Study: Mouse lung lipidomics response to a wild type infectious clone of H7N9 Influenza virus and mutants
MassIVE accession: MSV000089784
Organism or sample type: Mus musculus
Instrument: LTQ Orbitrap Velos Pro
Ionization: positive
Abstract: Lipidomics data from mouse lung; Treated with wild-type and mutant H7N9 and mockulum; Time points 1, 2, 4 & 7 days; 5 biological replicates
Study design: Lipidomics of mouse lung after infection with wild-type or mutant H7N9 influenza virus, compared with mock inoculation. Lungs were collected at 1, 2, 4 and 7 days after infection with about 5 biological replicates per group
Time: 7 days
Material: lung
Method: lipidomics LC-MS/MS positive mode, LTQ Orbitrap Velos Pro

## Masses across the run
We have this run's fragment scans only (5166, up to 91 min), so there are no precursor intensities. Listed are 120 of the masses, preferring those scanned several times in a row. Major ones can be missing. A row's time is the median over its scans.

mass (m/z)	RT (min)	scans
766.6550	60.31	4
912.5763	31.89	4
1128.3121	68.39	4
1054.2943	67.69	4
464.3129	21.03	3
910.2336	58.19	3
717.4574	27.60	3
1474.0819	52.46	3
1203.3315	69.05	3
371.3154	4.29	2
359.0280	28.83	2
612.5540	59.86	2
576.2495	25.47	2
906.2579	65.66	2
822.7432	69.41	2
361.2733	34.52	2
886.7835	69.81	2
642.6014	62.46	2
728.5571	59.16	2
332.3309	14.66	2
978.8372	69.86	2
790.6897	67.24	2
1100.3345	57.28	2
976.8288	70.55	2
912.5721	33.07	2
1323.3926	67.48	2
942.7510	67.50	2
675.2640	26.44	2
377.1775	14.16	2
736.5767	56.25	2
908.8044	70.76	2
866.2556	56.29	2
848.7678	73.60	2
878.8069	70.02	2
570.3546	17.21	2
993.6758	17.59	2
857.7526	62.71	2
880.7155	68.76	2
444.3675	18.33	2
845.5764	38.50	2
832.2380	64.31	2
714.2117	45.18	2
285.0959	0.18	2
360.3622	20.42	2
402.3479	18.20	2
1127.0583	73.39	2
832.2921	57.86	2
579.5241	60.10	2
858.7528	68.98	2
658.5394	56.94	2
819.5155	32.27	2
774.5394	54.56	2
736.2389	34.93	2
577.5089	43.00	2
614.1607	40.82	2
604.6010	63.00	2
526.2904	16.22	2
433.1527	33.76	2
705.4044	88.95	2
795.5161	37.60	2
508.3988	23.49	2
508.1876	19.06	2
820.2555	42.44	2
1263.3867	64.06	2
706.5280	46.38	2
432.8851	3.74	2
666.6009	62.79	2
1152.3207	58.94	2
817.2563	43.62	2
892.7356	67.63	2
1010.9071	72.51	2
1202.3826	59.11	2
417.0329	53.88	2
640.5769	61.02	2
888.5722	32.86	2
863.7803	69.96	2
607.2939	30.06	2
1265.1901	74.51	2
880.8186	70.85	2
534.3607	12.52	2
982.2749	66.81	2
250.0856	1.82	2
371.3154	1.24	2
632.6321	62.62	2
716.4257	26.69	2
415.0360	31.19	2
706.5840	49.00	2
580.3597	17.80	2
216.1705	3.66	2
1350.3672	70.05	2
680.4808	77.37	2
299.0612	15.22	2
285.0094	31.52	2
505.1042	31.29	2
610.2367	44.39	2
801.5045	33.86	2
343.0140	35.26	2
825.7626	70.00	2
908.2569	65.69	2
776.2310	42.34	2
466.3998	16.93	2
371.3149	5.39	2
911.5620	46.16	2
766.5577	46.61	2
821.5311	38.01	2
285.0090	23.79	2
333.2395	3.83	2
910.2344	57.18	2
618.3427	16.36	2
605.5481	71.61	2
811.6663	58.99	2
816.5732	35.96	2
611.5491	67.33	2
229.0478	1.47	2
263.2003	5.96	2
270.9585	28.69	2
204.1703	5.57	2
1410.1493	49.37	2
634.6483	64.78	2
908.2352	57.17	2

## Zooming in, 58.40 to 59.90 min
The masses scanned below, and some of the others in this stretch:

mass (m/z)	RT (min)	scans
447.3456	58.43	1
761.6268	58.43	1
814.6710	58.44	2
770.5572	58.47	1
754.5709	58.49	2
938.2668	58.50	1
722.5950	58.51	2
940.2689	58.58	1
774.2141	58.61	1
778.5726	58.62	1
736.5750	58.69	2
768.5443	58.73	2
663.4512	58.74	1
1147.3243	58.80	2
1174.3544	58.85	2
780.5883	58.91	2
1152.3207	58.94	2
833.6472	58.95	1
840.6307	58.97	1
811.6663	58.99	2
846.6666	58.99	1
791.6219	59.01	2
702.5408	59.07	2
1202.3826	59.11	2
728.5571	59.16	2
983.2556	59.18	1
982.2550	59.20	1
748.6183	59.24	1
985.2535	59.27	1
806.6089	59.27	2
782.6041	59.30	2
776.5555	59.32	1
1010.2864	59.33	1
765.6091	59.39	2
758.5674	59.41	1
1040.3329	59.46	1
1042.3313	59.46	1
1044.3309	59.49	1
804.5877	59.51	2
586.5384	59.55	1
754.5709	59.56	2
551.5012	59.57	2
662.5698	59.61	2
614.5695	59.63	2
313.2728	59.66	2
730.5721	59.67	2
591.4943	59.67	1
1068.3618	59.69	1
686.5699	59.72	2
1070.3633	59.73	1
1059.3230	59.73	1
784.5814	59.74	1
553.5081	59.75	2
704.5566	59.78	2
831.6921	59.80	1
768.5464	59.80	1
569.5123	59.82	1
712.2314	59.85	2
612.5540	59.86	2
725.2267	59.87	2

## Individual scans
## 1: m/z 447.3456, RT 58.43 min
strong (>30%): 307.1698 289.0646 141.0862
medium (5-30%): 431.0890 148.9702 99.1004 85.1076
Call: C28H47O4+; most likely C28H46O4 as [M+H]+. No structure assigned. Some main peaks are unassigned, so the spectrum may be mixed.

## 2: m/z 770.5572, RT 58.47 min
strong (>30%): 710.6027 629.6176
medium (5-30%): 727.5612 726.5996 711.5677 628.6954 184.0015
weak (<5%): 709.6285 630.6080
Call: Tentative composition C41H80NNaO8P+. What was isolated is the M+2 isotope of that ion.

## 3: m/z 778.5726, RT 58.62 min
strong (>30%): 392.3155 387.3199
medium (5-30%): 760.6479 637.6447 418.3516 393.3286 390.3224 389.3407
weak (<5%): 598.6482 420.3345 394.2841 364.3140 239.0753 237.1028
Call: Tentative composition C45H81NO7P+. A better scan would help confirm this. Estimated probability 0.73.
Annotated peaks: 389.3407 C26H45O2+; 392.3155 C24H42NO3+

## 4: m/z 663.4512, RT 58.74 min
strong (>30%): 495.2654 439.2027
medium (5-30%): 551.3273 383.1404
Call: [M+H]+ of C42H63O4P; probably Tris(2,4-di-tert-butylphenyl)phosphate, CC(C)(C)c1ccc(OP(=O)(Oc2ccc(C(C)(C)C)cc2C(C)(C)C)Oc2ccc(C(C)(C)C)cc2C(C)(C)C)c(C(C)(C)C)c1 or a near isomer. Estimated probability 0.83. Likely class: Organic phosphoric acids and derivatives.
Chance of each structure for C42H63O4P [M+H]+: 0.43 Tris(2,4-di-tert-butylphenyl)phosphate, CC(C)(C)c1ccc(OP(=O)(Oc2ccc(C(C)(C)C)cc2C(C)(C)C)Oc2ccc(C(C)(C)C)cc2C(C)(C)C)c(C(C)(C)C)c1; 0.03 tris(3,5-ditert-butylphenyl) phosphate, CC(C)(C)c1cc(OP(=O)(Oc2cc(C(C)(C)C)cc(C(C)(C)C)c2)Oc2cc(C(C)(C)C)cc(C(C)(C)C)c2)cc(C(C)(C)C)c1; 0.54 other
Annotated peaks: 383.1404 C22H24O4P+; 439.2027 C26H32O4P+; 495.2654 C30H40O4P+; 551.3273 C34H48O4P+

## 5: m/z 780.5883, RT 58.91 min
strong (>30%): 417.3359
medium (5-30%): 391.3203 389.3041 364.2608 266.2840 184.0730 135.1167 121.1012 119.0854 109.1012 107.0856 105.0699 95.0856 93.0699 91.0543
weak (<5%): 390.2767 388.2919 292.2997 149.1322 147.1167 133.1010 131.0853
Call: Ion formula C45H83NO7P+; adduct and structure open. Estimated probability 0.98. Likely class: Glycerophospholipids.
Annotated peaks: 91.0543 C7H7+; 93.0699 C7H9+; 95.0856 C7H11+; 105.0699 C8H9+; 107.0856 C8H11+; 109.1012 C8H13+; 119.0854 C9H11+; 121.1012 C9H13+; 135.1167 C10H15+; 184.0730 C5H15NO4P+; 266.2840 C18H36N+; 364.2608 C18H39NO4P+; 389.3041 C25H41O3+; 391.3203 C25H43O3+; 417.3359 C27H45O3+

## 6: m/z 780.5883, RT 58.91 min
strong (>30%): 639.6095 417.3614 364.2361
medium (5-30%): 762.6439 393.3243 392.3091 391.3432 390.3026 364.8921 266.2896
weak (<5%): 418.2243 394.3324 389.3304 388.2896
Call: Ion formula C45H83NO7P+; adduct and structure open. Estimated probability 0.96. Likely class: Glycerophospholipids. A better scan would help confirm this.
Annotated peaks: 417.3614 C27H47NO2+•; 639.6095 C44H79O2+

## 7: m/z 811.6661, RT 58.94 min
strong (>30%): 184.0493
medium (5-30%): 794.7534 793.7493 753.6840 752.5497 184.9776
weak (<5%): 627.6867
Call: Likely the lipid SM 42:3;O2 (C47H91N2O6P, [M+H]+). A better scan would help confirm this. Estimated probability 0.80.

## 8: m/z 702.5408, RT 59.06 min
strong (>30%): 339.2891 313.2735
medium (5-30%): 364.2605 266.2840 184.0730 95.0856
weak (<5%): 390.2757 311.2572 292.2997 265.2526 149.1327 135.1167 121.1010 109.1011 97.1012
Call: C39H77NO7P+; most likely C39H76NO7P as [M+H]+. No structure assigned. Estimated probability 0.98. Likely class: Glycerophospholipids.
Annotated peaks: 95.0856 C7H11+; 184.0730 C5H15NO4P+; 266.2840 C18H36N+; 313.2735 C19H37O3+; 339.2891 C21H39O3+; 364.2605 C18H39NO4P+; 390.2757 C20H41NO4P+

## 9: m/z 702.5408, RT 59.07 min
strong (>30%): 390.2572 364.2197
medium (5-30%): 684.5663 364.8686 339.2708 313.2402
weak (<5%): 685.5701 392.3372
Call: C39H77NO7P+; most likely C39H76NO7P as [M+H]+. No structure assigned. Estimated probability 0.92. Likely class: Glycerophospholipids. A better scan would help confirm this.

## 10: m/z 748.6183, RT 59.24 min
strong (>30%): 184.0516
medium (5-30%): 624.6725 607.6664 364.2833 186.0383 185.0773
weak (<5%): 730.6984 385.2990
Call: Likely the lipid PC O-34:0 (C42H86NO7P, [M+H]+). Estimated probability 0.78.
Annotated peaks: 364.2833 C22H38NO3+

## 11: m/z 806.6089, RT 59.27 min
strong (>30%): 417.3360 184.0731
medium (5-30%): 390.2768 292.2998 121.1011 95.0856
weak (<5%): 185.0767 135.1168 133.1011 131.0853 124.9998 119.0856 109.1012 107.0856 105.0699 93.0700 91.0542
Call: Ion formula C47H85NO7P+; adduct and structure open. Estimated probability 0.92. Likely class: Glycerophospholipids.
Annotated peaks: 93.0700 C7H9+; 95.0856 C7H11+; 109.1012 C8H13+; 121.1011 C9H13+; 184.0731 C5H15NO4P+; 292.2998 C20H38N+; 390.2768 C20H41NO4P+; 417.3360 C27H45O3+

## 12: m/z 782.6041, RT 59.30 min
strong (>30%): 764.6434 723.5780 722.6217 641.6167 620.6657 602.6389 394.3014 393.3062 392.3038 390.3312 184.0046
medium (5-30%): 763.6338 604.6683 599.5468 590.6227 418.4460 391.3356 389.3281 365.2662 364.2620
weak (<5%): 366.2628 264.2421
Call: Tentative composition C45H85NO7P+.

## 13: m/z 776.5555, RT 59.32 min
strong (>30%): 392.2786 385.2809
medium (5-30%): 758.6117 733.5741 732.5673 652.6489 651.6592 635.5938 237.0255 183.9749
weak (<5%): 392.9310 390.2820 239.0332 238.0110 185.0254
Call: Likely the lipid PE O-38:4 (C43H80NO7P, [M+Na]+). This ion alone may not settle the call. Estimated probability 0.80.
Annotated peaks: 732.5673 C42H80NNaO5P+

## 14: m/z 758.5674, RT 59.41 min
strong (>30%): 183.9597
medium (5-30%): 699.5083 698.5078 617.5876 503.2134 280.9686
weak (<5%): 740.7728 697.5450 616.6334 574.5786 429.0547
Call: Tentative composition C42H81NO8P+. A better scan would help confirm this. Some main peaks are unassigned, so the spectrum may be mixed.

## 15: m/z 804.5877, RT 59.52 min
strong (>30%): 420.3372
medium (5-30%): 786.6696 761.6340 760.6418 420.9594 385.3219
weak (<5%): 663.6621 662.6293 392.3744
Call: Ion formula C47H83NO7P+; adduct and structure open. Estimated probability 0.98. Likely class: Glycerophospholipids. A better scan would help confirm this.

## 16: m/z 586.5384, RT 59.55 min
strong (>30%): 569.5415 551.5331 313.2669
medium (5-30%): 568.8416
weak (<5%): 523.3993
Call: Tentative composition C35H72NO5+. A better scan would help confirm this. Some main peaks are unassigned, so the spectrum may be mixed.

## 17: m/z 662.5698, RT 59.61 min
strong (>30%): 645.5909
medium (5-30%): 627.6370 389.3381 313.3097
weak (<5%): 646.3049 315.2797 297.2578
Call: Ion formula C41H76NO5+; adduct and structure open. A better scan would help confirm this. Some main peaks are unassigned, so the spectrum may be mixed.

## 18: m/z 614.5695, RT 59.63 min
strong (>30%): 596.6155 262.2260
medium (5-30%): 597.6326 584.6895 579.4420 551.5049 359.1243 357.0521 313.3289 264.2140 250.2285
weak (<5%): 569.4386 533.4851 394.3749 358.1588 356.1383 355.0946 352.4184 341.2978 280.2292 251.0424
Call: Tentative composition C37H76NO5+. Some main peaks are unassigned, so the spectrum may be mixed.

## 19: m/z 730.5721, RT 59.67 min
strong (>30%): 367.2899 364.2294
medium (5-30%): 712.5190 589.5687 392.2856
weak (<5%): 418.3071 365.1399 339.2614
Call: Ion formula C41H81NO7P+; adduct and structure open. A better scan would help confirm this.

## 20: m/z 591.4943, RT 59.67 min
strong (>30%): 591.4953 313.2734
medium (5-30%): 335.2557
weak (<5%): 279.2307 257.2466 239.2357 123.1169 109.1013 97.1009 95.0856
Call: Tentative composition C35H68NaO5+.
Annotated peaks: 95.0856 C7H11+; 109.1013 C8H13+; 257.2466 C16H33O2+; 313.2734 C19H37O3+; 335.2557 C19H36NaO3+; 591.4953 C35H68NaO5+ precursor

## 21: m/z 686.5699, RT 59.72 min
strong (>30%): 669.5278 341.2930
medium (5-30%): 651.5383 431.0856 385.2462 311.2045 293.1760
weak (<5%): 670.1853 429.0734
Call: Ion formula C43H76NO5+; adduct and structure open. Estimated probability 0.98. Likely class: Glycerolipids. A better scan would help confirm this.
Annotated peaks: 293.1760 C17H25O4+

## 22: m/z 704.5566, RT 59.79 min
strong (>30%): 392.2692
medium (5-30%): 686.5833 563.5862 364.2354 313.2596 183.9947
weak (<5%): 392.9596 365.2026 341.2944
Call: [M+H]+ of PE O-34:1, C39H78NO7P. A better scan would help confirm this. Estimated probability 0.93.

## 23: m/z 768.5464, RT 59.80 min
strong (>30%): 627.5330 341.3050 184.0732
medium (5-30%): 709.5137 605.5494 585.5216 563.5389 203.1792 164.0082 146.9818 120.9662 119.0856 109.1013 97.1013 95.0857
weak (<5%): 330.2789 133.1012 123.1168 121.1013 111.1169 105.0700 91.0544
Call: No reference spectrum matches. No confident formula. Low-mass fragments fit 119.0856 C9H11+, 109.1013 C8H13+, 97.1013 C7H13+, 95.0857 C7H11+.

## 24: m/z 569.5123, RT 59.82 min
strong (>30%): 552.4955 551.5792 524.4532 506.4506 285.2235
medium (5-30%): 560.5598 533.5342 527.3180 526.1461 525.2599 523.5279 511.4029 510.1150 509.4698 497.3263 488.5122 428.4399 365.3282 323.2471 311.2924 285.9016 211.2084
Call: Tentative composition C35H69O5+. A better scan would help confirm this. Some main peaks are unassigned, so the spectrum may be mixed.

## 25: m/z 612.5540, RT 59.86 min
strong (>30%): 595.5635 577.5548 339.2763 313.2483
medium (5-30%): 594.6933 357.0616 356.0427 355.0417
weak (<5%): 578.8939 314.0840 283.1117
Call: Ion formula C37H74NO5+; adduct and structure open. A better scan would help confirm this. Some main peaks are unassigned, so the spectrum may be mixed.

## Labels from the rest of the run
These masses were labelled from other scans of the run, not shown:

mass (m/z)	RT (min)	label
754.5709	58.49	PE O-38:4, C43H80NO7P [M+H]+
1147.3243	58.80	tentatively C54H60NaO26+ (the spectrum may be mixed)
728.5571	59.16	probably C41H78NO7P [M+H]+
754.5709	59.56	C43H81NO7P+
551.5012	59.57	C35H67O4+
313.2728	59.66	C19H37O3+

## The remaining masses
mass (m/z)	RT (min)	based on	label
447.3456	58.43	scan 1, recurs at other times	probably C28H46O4 [M+H]+ (the spectrum may be mixed) (perhaps background, or a peak's tail)
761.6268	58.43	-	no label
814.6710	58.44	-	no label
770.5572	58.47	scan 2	perhaps an isotope peak of C41H80NNaO8P+
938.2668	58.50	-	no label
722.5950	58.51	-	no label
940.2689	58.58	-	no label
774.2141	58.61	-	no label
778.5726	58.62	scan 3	tentatively C45H81NO7P+
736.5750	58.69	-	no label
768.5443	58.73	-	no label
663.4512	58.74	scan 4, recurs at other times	likely Tris(2,4-di-tert-butylphenyl)phosphate or an isomer, C42H63O4P [M+H]+, usually a lab contaminant (perhaps background, or a peak's tail)
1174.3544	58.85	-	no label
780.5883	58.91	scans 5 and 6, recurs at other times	C45H83NO7P+ (perhaps background, or a peak's tail)
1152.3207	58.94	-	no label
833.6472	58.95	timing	probably [M+Na]+ of the molecule that gives 811.6663 (likely SM 42:3;O2)
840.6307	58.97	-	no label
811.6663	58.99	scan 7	likely SM 42:3;O2, C47H91N2O6P [M+H]+
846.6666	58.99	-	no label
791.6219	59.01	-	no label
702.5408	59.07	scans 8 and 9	probably C39H76NO7P [M+H]+
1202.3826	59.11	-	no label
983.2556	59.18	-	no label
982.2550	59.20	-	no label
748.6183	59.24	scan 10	likely PC O-34:0, C42H86NO7P [M+H]+
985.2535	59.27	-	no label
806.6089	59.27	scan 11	C47H85NO7P+
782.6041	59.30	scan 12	tentatively C45H85NO7P+
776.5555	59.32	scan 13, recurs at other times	likely PE O-38:4, C43H80NO7P [M+Na]+ (perhaps background, or a peak's tail)
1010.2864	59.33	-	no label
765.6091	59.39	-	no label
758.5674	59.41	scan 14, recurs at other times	tentatively C42H81NO8P+ (the spectrum may be mixed) (perhaps background, or a peak's tail)
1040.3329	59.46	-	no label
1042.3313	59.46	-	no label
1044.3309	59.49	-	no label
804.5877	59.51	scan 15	probably C47H83NO7P+
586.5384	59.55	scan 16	tentatively C35H72NO5+ (the spectrum may be mixed)
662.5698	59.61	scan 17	probably C41H76NO5+ (the spectrum may be mixed)
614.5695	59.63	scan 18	tentatively C37H76NO5+ (the spectrum may be mixed)
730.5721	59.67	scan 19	probably C41H81NO7P+
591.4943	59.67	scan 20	tentatively C35H68NaO5+
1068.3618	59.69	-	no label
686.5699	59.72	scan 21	probably C43H76NO5+
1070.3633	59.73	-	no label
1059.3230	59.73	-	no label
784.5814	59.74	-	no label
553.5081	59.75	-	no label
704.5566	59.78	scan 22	likely PE O-34:1, C39H78NO7P [M+H]+
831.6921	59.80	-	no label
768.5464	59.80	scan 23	no label
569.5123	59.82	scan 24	tentatively C35H69O5+ (the spectrum may be mixed)
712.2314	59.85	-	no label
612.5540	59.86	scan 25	probably C37H74NO5+ (the spectrum may be mixed)
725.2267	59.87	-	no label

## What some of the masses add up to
- At 58.99 min, 2 masses probably come from one molecule, likely SM 42:3;O2 (C47H91N2O6P): 811.6663 [M+H]+ and 833.6472 [M+Na]+.